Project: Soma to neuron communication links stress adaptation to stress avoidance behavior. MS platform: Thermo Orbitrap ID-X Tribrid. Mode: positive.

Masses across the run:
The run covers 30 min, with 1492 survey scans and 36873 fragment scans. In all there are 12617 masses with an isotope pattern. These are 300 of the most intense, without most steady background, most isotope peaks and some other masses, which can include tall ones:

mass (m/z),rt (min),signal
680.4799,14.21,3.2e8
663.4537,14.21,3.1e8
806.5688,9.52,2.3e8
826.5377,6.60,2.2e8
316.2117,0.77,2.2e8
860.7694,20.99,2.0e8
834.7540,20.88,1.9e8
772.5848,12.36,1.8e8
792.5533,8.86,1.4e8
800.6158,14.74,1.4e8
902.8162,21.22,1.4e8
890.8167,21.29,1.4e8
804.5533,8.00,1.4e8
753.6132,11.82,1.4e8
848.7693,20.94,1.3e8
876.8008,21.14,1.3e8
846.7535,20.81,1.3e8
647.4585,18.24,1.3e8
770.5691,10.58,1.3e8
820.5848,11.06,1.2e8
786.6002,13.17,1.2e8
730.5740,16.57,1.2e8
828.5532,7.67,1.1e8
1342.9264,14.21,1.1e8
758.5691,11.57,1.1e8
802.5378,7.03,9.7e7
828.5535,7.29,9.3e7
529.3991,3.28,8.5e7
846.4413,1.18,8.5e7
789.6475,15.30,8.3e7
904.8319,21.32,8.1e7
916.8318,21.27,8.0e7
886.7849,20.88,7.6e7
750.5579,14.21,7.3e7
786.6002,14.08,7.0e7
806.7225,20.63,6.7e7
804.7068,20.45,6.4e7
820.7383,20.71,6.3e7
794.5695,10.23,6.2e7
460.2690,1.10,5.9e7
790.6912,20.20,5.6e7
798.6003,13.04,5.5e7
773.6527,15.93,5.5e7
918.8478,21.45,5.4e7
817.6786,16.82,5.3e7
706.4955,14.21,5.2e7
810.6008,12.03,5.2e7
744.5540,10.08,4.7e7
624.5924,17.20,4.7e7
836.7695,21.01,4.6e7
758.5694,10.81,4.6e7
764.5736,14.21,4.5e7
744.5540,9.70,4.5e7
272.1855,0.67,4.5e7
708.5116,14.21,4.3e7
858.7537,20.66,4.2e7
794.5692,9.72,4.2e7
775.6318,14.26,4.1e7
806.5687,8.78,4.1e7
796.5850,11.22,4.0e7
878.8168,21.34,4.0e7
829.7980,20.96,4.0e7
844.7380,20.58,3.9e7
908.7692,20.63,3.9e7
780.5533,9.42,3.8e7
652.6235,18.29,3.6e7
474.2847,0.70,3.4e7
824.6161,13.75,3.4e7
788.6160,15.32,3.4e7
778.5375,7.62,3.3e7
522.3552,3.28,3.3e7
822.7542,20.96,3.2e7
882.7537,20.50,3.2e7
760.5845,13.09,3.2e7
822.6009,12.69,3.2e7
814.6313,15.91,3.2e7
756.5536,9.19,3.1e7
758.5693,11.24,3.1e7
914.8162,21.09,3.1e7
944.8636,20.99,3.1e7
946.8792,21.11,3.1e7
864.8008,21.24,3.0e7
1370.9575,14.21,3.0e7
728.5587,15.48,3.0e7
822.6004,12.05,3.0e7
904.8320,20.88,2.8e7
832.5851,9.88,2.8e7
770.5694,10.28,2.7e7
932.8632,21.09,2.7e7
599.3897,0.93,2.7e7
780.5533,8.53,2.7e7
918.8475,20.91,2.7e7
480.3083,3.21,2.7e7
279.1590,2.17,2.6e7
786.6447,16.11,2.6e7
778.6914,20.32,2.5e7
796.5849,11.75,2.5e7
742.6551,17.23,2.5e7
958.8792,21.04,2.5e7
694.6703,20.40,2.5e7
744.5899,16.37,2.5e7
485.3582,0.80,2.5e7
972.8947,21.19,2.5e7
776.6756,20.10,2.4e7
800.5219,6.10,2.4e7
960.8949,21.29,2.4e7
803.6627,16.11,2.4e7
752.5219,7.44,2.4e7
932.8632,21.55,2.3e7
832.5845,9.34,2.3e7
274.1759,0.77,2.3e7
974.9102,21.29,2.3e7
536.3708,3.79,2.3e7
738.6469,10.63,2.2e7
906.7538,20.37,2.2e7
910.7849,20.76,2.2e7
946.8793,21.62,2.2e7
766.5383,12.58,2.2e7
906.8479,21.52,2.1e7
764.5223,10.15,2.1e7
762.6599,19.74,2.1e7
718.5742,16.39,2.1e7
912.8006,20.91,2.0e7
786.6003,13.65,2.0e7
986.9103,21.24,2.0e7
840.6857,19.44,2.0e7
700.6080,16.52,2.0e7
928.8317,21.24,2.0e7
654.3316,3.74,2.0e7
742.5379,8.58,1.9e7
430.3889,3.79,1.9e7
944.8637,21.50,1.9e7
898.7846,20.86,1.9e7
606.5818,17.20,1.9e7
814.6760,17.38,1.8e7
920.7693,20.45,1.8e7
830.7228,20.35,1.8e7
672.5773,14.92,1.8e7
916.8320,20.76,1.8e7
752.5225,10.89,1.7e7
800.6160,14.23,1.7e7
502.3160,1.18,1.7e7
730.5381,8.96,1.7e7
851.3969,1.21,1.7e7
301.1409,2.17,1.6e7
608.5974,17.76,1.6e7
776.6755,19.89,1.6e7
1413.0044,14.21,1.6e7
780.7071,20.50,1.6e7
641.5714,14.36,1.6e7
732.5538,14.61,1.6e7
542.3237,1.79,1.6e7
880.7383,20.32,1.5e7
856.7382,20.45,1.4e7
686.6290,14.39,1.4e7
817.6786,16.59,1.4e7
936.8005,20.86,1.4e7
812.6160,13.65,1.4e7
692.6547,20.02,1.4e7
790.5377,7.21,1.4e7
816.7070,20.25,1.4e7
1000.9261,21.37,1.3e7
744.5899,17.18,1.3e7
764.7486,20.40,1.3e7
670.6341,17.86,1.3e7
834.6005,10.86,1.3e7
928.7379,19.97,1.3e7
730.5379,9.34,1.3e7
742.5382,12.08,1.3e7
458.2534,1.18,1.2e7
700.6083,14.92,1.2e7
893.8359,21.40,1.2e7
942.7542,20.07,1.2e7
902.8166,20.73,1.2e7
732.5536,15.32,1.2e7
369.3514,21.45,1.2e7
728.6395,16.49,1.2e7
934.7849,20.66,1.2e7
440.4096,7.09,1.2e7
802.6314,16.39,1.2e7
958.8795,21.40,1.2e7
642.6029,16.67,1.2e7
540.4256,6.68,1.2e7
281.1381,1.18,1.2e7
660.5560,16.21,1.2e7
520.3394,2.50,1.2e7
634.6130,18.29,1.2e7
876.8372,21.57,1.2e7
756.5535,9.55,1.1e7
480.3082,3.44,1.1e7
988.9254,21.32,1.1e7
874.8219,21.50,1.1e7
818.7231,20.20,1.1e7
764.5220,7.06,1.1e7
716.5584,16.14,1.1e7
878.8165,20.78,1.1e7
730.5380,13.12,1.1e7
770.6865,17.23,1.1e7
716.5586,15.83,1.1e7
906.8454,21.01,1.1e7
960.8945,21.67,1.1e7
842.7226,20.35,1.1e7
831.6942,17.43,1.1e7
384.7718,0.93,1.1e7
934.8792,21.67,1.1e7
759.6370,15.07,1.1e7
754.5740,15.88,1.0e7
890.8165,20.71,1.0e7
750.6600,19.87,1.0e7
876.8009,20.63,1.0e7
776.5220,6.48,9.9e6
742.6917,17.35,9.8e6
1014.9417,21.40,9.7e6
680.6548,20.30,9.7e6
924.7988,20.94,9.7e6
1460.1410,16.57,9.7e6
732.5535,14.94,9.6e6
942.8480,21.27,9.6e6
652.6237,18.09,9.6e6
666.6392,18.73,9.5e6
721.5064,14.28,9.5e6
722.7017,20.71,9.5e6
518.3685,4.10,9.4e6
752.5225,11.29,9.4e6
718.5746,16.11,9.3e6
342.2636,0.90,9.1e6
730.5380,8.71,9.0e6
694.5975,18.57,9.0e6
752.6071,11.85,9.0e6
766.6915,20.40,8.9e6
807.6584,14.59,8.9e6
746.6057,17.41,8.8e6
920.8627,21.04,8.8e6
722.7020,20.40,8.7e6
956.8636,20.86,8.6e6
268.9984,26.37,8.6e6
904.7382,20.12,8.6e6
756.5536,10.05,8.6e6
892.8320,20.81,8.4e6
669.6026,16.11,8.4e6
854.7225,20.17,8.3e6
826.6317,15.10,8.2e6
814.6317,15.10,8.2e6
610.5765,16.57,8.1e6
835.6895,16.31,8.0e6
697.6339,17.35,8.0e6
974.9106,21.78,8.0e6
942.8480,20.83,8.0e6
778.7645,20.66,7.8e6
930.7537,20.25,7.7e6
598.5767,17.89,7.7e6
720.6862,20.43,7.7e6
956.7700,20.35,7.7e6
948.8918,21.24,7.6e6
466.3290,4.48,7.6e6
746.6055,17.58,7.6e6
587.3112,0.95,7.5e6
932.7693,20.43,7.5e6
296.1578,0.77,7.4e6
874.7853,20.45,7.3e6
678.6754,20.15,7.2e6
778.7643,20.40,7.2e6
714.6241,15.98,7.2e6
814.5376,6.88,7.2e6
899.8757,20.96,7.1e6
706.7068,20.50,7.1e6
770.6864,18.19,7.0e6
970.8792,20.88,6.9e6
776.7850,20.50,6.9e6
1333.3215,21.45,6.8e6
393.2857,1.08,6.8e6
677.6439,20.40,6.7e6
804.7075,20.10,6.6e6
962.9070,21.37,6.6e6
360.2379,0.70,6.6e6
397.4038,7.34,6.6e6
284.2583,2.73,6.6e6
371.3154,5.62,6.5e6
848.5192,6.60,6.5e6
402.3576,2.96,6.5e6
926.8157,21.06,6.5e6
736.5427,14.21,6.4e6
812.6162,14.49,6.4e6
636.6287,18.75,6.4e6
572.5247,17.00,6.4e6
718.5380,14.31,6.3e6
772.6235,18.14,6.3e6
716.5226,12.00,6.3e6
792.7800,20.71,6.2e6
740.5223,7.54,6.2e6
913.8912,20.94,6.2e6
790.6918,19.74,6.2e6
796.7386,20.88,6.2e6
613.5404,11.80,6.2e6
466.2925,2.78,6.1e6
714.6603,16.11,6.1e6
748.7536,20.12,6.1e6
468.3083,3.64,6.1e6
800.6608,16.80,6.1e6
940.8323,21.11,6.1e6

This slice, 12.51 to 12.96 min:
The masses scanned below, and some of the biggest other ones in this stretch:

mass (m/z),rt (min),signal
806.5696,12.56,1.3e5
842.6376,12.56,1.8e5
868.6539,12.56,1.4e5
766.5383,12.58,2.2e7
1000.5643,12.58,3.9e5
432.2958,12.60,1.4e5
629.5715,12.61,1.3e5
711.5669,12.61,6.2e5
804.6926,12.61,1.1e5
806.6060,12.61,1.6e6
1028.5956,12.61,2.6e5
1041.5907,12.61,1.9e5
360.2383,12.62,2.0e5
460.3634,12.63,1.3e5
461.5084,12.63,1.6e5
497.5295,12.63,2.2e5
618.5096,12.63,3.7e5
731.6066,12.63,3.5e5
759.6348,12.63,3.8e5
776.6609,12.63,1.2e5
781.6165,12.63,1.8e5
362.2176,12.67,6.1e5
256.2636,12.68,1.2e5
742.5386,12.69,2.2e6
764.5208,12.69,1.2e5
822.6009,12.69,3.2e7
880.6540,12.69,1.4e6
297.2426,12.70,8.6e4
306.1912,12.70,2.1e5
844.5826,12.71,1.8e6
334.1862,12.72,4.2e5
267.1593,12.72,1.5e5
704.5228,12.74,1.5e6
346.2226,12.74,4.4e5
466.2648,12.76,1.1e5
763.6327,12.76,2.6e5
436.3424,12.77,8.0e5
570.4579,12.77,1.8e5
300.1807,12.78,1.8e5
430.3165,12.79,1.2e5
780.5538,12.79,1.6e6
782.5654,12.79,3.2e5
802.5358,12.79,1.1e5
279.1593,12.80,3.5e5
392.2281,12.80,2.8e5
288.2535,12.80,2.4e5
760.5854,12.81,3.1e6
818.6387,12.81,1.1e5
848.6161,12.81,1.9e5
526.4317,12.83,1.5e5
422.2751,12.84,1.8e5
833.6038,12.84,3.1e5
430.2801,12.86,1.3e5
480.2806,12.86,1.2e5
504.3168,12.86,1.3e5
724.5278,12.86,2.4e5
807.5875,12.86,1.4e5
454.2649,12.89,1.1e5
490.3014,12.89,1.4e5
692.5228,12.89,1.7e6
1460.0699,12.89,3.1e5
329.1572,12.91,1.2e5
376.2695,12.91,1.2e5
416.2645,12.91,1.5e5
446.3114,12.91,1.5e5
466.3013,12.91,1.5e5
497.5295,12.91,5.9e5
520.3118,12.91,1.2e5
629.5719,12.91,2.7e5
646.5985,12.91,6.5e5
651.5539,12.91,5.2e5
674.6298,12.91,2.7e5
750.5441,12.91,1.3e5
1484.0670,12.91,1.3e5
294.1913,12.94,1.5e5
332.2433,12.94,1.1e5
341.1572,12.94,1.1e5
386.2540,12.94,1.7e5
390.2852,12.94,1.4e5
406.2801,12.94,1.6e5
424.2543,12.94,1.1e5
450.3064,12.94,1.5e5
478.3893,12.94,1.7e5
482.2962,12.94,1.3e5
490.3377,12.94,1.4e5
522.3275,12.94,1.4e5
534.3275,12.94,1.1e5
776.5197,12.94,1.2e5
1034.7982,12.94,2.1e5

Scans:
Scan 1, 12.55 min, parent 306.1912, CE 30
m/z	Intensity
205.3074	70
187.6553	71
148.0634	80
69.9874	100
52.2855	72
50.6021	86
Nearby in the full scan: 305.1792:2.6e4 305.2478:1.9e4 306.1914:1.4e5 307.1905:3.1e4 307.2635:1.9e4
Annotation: Tentative composition C14H28NO6+. This ion alone may not settle the call. Some main peaks are unassigned, so the spectrum may be mixed.

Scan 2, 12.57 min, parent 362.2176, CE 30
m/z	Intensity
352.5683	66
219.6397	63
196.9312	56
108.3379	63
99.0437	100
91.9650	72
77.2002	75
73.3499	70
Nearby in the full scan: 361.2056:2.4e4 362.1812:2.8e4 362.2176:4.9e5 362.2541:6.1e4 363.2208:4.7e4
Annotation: Tentative composition C17H32NO7+. This scan alone may not settle the call. Some main peaks are unassigned, so the spectrum may be mixed.

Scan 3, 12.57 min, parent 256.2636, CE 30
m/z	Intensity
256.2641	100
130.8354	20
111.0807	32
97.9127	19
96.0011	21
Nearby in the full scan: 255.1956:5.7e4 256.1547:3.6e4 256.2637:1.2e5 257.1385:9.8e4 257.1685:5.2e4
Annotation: Tentative composition C16H34NO+.

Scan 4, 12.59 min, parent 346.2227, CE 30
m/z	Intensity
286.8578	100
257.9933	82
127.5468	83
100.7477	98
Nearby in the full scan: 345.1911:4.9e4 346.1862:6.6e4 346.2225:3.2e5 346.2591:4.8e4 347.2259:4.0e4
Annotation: Tentative composition C17H32NO6+. This scan alone may not settle the call. Some main peaks are unassigned, so the spectrum may be mixed.

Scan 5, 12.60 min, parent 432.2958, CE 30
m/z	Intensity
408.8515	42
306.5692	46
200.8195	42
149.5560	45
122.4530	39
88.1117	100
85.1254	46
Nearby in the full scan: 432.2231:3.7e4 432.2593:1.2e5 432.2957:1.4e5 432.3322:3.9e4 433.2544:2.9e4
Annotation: Tentative composition C22H42NO7+. This scan alone may not settle the call. Some main peaks are unassigned, so the spectrum may be mixed. The spectrum may be mixed.

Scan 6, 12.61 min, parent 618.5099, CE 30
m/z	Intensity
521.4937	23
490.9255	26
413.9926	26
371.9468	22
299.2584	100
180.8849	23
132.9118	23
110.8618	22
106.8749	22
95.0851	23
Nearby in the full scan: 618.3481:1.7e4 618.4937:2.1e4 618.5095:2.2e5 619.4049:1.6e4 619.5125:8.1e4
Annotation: Ion formula C38H68NO5+; adduct and structure open. This scan alone may not settle the call. Some main peaks are unassigned, so the spectrum may be mixed.

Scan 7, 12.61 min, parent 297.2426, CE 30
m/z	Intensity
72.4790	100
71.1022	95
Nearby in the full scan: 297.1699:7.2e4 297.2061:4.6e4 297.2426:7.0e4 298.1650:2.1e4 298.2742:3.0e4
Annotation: Tentative composition C18H33O3+. This scan alone may not settle the call. Some main peaks are unassigned, so the spectrum may be mixed. The spectrum may be mixed.

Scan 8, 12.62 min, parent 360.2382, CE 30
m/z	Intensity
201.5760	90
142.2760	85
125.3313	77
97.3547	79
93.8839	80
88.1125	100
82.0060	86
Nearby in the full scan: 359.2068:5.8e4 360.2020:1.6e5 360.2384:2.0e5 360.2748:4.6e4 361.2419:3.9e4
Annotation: Tentative composition C18H34NO6+. This ion alone may not settle the call. Some main peaks are unassigned, so the spectrum may be mixed. The spectrum may be mixed.

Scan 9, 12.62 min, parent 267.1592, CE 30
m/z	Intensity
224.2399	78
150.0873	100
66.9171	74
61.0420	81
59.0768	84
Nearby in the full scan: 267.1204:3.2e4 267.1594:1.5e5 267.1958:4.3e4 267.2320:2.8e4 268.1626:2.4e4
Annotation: Tentative composition C15H23O4+. This scan alone may not settle the call. Some main peaks are unassigned, so the spectrum may be mixed.

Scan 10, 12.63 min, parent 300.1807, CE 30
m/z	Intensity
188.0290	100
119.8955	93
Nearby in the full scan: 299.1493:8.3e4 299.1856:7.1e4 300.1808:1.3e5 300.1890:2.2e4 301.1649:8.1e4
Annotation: Tentative composition C15H26NO5+. This ion alone may not settle the call. Some main peaks are unassigned, so the spectrum may be mixed. The spectrum may be mixed.

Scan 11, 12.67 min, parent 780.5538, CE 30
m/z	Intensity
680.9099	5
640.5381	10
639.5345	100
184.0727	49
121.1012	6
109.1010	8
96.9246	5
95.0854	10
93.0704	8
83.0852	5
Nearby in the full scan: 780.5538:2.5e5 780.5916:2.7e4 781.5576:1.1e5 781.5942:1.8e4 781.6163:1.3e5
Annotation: Ion formula C44H79NO8P+; adduct and structure open.
Assigned peaks:
  83.0852 C6H11+
  93.0704 C7H9+
  95.0854 C7H11+
  109.1010 C8H13+
  121.1012 C9H13+
  184.0727 C5H15NO4P+
  639.5345 C42H71O4+ loss of C2H8NO4P

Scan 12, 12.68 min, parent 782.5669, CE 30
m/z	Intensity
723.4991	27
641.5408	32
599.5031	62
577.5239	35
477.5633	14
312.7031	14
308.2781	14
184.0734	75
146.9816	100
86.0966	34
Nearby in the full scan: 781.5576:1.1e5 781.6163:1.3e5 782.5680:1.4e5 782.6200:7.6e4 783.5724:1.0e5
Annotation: Ion formula C42H82NNaO8P+; adduct and structure open. Likely class: Glycerophospholipids.
Assigned peaks:
  86.0966 C5H12N+
  146.9816 C2H5NaO4P+
  599.5031 C39H67O4+

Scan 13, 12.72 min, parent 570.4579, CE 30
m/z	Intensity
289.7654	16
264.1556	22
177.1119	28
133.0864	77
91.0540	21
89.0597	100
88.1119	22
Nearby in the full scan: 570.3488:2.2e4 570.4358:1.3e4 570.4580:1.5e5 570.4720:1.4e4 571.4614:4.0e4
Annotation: Ion formula C29H64NO9+; adduct and structure open. Likely class: Organooxygen compounds.
Assigned peaks:
  89.0597 C4H9O2+
  91.0540 C7H7+
  133.0864 C6H13O3+
  177.1119 C8H17O4+

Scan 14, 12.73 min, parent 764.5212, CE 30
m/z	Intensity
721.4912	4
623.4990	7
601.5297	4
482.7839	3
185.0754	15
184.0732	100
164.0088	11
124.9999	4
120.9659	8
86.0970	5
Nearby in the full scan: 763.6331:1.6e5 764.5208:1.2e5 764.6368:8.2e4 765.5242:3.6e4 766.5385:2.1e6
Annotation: Tentative composition C41H76NNaO8P+. Likely class: Glycerophospholipids.
Assigned peaks:
  86.0970 C5H12N+
  164.0088 C2H8NNaO4P+
  623.4990 C39H68NaO4+ loss of C2H8NO4P

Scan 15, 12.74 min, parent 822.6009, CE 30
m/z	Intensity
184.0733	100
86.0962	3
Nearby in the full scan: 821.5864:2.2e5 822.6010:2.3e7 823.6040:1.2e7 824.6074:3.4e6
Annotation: Tentative composition C47H85NO8P+.
Assigned peaks:
  184.0733 C5H15NO4P+

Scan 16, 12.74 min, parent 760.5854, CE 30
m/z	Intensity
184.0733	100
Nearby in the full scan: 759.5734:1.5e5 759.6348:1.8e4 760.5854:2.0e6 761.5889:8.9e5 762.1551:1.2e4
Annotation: C42H83NO8P+; most likely C42H82NO8P as [M+H]+. No structure assigned. Likely class: Glycerophospholipids.
Assigned peaks:
  184.0733 C5H15NO4P+

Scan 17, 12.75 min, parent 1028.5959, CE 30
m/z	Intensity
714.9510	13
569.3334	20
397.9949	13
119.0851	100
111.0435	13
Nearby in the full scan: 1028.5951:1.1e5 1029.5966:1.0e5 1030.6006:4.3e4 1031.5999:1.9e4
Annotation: Low-mass fragments fit 119.0851 C9H11+, 111.0435 C6H7O2+.

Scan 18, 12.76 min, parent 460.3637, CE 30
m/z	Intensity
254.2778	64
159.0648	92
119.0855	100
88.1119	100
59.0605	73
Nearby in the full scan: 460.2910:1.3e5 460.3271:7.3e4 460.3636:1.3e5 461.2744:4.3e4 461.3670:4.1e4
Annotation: Ion formula C25H50NO6+; adduct and structure open. Likely class: Glycerolipids. This scan alone may not settle the call. The spectrum may be mixed.
Assigned peaks:
  119.0855 C9H11+
  159.0648 C7H11O4+

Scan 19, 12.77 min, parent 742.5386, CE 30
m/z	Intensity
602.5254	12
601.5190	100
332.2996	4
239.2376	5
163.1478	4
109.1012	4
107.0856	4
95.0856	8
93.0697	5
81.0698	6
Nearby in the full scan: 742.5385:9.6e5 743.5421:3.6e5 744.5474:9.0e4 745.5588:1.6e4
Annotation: Level 3: PE 36:3 | C41H76NO8P | [M+H]+.
Assigned peaks:
  81.0698 C6H9+
  93.0697 C7H9+
  95.0856 C7H11+
  107.0856 C8H11+
  109.1012 C8H13+
  163.1478 C12H19+
  601.5190 C39H69O4+ loss of C2H8NO4P
  602.5254 C35H73NO4P+ loss of C6H4O4

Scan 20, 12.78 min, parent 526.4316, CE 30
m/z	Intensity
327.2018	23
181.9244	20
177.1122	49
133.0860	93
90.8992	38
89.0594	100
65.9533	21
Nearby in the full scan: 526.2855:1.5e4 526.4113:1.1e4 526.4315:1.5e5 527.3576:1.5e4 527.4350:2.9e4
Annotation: C27H60NO8+; most likely C27H56O8 as [M+NH4]+. No structure assigned. Likely class: Organooxygen compounds.
Candidates for C27H56O8 [M+NH4]+, with the chance of each:
  0.19 CCCCCCCCCCCCCOCCOCCOCCOCCOCCOCCOCCO
  0.10 CCCCCCCCCCCC(C)OCCOCCOCCOCCOCCOCCOCCO (in silico)
  0.71 not listed

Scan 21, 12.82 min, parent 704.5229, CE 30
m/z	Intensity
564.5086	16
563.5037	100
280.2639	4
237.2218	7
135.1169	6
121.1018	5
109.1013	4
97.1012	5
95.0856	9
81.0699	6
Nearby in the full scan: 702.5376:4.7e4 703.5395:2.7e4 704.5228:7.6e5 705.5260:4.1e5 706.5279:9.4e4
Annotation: Fragments are those of a phosphatidylethanolamine. Mass fits PE 33:1, C38H74NO8P, as [M+H]+.
Assigned peaks:
  81.0699 C6H9+
  95.0856 C7H11+
  97.1012 C7H13+
  109.1013 C8H13+
  121.1018 C9H13+
  135.1169 C10H15+
  237.2218 C16H29O+
  563.5037 C36H67O4+ loss of C2H8NO4P

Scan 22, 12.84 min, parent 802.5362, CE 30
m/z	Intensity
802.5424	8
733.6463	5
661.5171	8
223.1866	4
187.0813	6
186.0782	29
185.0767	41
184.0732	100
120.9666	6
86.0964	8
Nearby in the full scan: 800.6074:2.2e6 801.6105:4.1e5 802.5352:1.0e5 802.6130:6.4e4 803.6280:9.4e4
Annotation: Ion formula C44H78NNaO8P+; adduct and structure open. Likely class: Glycerophospholipids. This ion alone may not settle the call.
Assigned peaks:
  86.0964 C5H12N+
  802.5424 C44H78NNaO8P+ precursor

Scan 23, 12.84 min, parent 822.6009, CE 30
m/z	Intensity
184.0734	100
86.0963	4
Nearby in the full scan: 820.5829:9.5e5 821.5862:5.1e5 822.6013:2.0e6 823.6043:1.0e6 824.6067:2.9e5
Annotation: Ion formula C47H85NO8P+; adduct and structure open. Likely class: Glycerophospholipids.
Assigned peaks:
  184.0734 C5H15NO4P+

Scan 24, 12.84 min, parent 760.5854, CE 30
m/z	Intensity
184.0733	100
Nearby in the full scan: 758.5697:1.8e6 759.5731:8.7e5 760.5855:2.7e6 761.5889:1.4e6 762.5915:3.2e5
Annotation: Fragments are those of a phosphatidylcholine. Mass fits PC 34:1, C42H82NO8P, as [M+H]+. Only the total of carbons and double bonds is known.
Assigned peaks:
  184.0733 C5H15NO4P+

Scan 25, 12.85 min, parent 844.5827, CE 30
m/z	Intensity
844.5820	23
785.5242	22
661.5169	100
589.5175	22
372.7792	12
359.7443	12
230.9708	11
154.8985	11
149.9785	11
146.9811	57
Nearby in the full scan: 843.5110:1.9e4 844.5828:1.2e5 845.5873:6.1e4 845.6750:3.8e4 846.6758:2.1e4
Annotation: Tentative composition C47H84NNaO8P+.
Assigned peaks:
  146.9811 C2H5NaO4P+
  149.9785 C4HNNaO4+
  589.5175 C38H69O4+
  844.5820 C47H84NNaO8P+ precursor

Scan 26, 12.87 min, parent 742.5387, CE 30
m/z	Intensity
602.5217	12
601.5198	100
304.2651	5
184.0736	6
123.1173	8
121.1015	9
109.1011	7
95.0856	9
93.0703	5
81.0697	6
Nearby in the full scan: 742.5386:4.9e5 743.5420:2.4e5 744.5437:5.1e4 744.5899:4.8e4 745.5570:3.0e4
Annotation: Ion formula C41H77NO8P+; adduct and structure open.
Assigned peaks:
  81.0697 C6H9+
  93.0703 C7H9+
  95.0856 C7H11+
  109.1011 C8H13+
  121.1015 C9H13+
  123.1173 C9H15+
  184.0736 C5H15NO4P+

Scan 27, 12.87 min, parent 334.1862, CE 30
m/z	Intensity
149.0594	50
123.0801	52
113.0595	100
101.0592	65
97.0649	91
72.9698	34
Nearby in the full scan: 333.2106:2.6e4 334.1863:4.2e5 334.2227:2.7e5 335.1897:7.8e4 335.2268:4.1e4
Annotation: Tentative composition C15H28NO7+. This scan alone may not settle the call.
Assigned peaks:
  97.0649 C6H9O+
  101.0592 C5H9O2+
  113.0595 C6H9O2+
  123.0801 C8H11O+
  149.0594 C9H9O2+

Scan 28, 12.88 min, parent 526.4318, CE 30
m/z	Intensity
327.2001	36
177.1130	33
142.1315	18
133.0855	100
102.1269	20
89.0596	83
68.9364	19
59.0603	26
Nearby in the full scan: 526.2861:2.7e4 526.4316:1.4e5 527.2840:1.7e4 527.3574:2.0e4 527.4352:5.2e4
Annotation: Ion formula C27H60NO8+; adduct and structure open. Likely class: Organooxygen compounds.
Assigned peaks:
  327.2001 C14H31O8+ loss of C13H29N

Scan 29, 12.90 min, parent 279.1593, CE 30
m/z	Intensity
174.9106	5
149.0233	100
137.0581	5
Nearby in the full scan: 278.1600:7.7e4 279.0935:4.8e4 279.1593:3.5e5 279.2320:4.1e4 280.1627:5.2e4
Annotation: Tentative composition C16H23O4+. Likely class: Benzene and substituted derivatives.
Candidates for C16H22O4 [M+H]+, with the chance of each:
  0.34 Dibutyl phthalate, CCCCOC(=O)c1ccccc1C(=O)OCCCC
  0.04 Diisobutyl phthalate, CC(C)COC(=O)c1ccccc1C(=O)OCC(C)C
  0.62 not listed
Assigned peaks:
  149.0233 C8H5O3+ loss of C8H18O

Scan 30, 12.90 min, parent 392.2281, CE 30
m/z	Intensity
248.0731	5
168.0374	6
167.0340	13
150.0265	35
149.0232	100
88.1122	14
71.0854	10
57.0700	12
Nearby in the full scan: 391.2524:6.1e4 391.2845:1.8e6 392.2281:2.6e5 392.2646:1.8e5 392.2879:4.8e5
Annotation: Tentative composition C18H34NO8+. The call may need more than this one scan. The spectrum may be mixed.
Assigned peaks:
  57.0700 C4H9+
  71.0854 C5H11+
  149.0232 C8H5O3+
  167.0340 C8H7O4+

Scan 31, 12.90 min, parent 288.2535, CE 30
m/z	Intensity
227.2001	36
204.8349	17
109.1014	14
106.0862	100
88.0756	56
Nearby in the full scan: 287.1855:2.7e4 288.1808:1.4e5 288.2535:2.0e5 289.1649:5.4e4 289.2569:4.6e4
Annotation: [M+H]+ of C16H33NO3: Lauryl diethanolamide, CCCCCCCCCCCC(=O)N(CCO)CCO, or an isomer much like it. Likely class: Fatty Acyls.
Candidates for C16H33NO3 [M+H]+, with the chance of each:
  0.16 Lauryl diethanolamide, CCCCCCCCCCCC(=O)N(CCO)CCO
  0.84 not listed
Assigned peaks:
  88.0756 C4H10NO+
  106.0862 C4H12NO2+ loss of C12H22O
  109.1014 C8H13+
  227.2001 C14H27O2+ loss of C2H7NO

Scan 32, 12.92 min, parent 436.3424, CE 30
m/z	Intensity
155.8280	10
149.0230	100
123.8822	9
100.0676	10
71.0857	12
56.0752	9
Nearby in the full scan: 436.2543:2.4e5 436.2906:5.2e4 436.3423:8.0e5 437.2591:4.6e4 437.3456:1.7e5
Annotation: Tentative composition C26H46NO4+.
Assigned peaks:
  71.0857 C5H11+
  149.0230 C8H5O3+

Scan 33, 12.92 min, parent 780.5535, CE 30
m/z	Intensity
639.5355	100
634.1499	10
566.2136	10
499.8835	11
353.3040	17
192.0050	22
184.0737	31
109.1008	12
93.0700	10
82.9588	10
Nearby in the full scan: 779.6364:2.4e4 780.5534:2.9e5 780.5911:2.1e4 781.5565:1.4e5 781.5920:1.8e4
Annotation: Ion formula C44H79NO8P+; adduct and structure open. Likely class: Glycerophospholipids.
Assigned peaks:
  93.0700 C7H9+
  109.1008 C8H13+
  184.0737 C5H15NO4P+
  192.0050 C5H7NO5P+
  353.3040 C22H41O3+
  639.5355 C42H71O4+ loss of C2H8NO4P

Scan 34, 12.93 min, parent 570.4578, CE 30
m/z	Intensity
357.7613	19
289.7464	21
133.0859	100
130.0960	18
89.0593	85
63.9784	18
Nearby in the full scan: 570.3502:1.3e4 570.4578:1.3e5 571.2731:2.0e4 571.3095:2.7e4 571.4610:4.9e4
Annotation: C29H64NO9+; most likely C29H60O9 as [M+NH4]+. No structure assigned. Likely class: Organooxygen compounds. This scan alone may not settle the call.
Candidates for C29H60O9 [M+NH4]+, with the chance of each:
  0.29 CCCCCCCCCCCCCOCCOCCOCCOCCOCCOCCOCCOCCO
  0.04 CC(C)CCCCCCCCCCOCCOCCOCCOCCOCCOCCOCCOCCO
  0.03 CCCCCCCCCCCCOCC(C)OCCOCCOCCOCCOCCOCCOCCO
  0.64 not listed
Assigned peaks:
  89.0593 C4H9O2+
  133.0859 C6H13O3+

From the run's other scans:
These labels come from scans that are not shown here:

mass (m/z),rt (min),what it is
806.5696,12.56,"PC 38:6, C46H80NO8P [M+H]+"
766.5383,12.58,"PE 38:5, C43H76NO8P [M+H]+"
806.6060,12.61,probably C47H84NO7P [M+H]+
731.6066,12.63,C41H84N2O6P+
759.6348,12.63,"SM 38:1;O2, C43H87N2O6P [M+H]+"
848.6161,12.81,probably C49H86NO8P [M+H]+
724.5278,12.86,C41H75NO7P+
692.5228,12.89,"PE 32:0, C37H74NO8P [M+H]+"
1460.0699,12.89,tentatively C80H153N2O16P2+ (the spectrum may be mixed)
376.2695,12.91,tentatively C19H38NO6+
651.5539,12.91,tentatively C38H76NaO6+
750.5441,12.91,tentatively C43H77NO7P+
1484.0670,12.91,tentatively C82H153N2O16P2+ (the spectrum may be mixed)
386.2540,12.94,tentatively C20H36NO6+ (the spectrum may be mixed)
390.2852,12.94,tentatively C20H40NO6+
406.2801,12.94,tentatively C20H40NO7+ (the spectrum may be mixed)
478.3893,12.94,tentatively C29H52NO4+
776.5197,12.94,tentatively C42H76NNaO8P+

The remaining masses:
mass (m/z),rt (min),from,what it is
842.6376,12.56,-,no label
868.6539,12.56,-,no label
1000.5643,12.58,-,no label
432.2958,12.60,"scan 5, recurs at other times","tentatively C22H42NO7+ (the spectrum may be mixed) (perhaps background, or a peak's tail)"
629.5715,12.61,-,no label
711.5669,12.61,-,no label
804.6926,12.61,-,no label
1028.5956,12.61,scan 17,no label
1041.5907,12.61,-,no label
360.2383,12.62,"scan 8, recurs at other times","tentatively C18H34NO6+ (the spectrum may be mixed) (perhaps background, or a peak's tail)"
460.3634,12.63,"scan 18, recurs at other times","probably C25H50NO6+ (the spectrum may be mixed) (perhaps background, or a peak's tail)"
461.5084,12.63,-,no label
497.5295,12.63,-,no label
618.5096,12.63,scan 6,probably C38H68NO5+ (the spectrum may be mixed)
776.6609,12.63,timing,probably [M+NH4]+ of the molecule that gives 759.6348 (SM 38:1;O2)
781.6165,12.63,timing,probably [M+Na]+ of the molecule that gives 759.6348 (SM 38:1;O2)
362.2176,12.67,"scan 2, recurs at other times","tentatively C17H32NO7+ (the spectrum may be mixed) (perhaps background, or a peak's tail)"
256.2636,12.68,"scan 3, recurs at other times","tentatively C16H34NO+ (perhaps background, or a peak's tail)"
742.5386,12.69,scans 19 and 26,"PE 36:3, C41H76NO8P [M+H]+"
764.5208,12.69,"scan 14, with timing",probably [M+Na]+ of the molecule that gives 742.5386 (PE 36:3)
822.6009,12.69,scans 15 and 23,tentatively C47H85NO8P+
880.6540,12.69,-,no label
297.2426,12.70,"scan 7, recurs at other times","tentatively C18H33O3+ (the spectrum may be mixed) (perhaps background, or a peak's tail)"
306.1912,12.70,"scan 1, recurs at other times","tentatively C14H28NO6+ (the spectrum may be mixed) (perhaps background, or a peak's tail)"
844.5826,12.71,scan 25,tentatively C47H84NNaO8P+
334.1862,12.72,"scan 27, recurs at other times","tentatively C15H28NO7+ (perhaps background, or a peak's tail)"
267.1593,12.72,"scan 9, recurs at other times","tentatively C15H23O4+ (the spectrum may be mixed) (perhaps background, or a peak's tail)"
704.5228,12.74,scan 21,"PE 33:1, C38H74NO8P [M+H]+"
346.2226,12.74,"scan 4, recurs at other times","tentatively C17H32NO6+ (the spectrum may be mixed) (perhaps background, or a peak's tail)"
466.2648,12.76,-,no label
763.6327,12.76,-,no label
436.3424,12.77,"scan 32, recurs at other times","tentatively C26H46NO4+ (perhaps background, or a peak's tail)"
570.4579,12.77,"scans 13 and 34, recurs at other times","probably C29H60O9 [M+NH4]+ (perhaps background, or a peak's tail)"
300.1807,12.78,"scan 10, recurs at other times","tentatively C15H26NO5+ (the spectrum may be mixed) (perhaps background, or a peak's tail)"
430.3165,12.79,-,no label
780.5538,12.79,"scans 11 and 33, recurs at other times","C44H79NO8P+ (perhaps background, or a peak's tail)"
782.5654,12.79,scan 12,C42H82NNaO8P+
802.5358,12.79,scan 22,probably C44H78NNaO8P+
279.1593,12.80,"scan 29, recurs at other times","tentatively C16H23O4+ (perhaps background, or a peak's tail)"
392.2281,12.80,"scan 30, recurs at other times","tentatively C18H34NO8+ (the spectrum may be mixed) (perhaps background, or a peak's tail)"
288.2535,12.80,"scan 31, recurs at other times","Lauryl diethanolamide or an isomer, C16H33NO3 [M+H]+, usually a lab contaminant (perhaps background, or a peak's tail)"
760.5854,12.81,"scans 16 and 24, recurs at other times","PC 34:1, C42H82NO8P [M+H]+ (perhaps background, or a peak's tail)"
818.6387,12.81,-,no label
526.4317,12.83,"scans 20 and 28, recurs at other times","probably C27H56O8 [M+NH4]+ (perhaps background, or a peak's tail)"
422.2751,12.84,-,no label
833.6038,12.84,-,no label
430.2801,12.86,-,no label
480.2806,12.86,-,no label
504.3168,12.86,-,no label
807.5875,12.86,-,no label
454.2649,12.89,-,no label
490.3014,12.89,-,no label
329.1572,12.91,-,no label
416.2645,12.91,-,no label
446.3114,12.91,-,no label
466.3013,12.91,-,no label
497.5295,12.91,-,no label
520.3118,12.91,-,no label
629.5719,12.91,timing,probably [M+H]+ of the molecule that gives 651.5539 (tentatively C38H76O6)
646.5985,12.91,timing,probably [M+NH4]+ of the molecule that gives 651.5539 (tentatively C38H76O6)
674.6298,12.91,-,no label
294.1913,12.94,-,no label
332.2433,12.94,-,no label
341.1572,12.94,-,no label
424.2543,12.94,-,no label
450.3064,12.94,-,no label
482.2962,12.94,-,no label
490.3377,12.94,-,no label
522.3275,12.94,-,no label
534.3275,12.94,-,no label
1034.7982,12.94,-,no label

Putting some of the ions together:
- At 12.63 min, 3 masses probably come from one molecule, SM 38:1;O2 (C43H87N2O6P): 759.6348 [M+H]+, 781.6165 [M+Na]+ and 776.6609 [M+NH4]+.
- At 12.69 min, 2 masses probably come from one molecule, PE 36:3 (C41H76NO8P): 742.5386 [M+H]+ and 764.5208 [M+Na]+.
- At 12.91 min, 3 masses probably come from one molecule, C38H76O6: 651.5539 [M+Na]+, 629.5719 [M+H]+ and 646.5985 [M+NH4]+.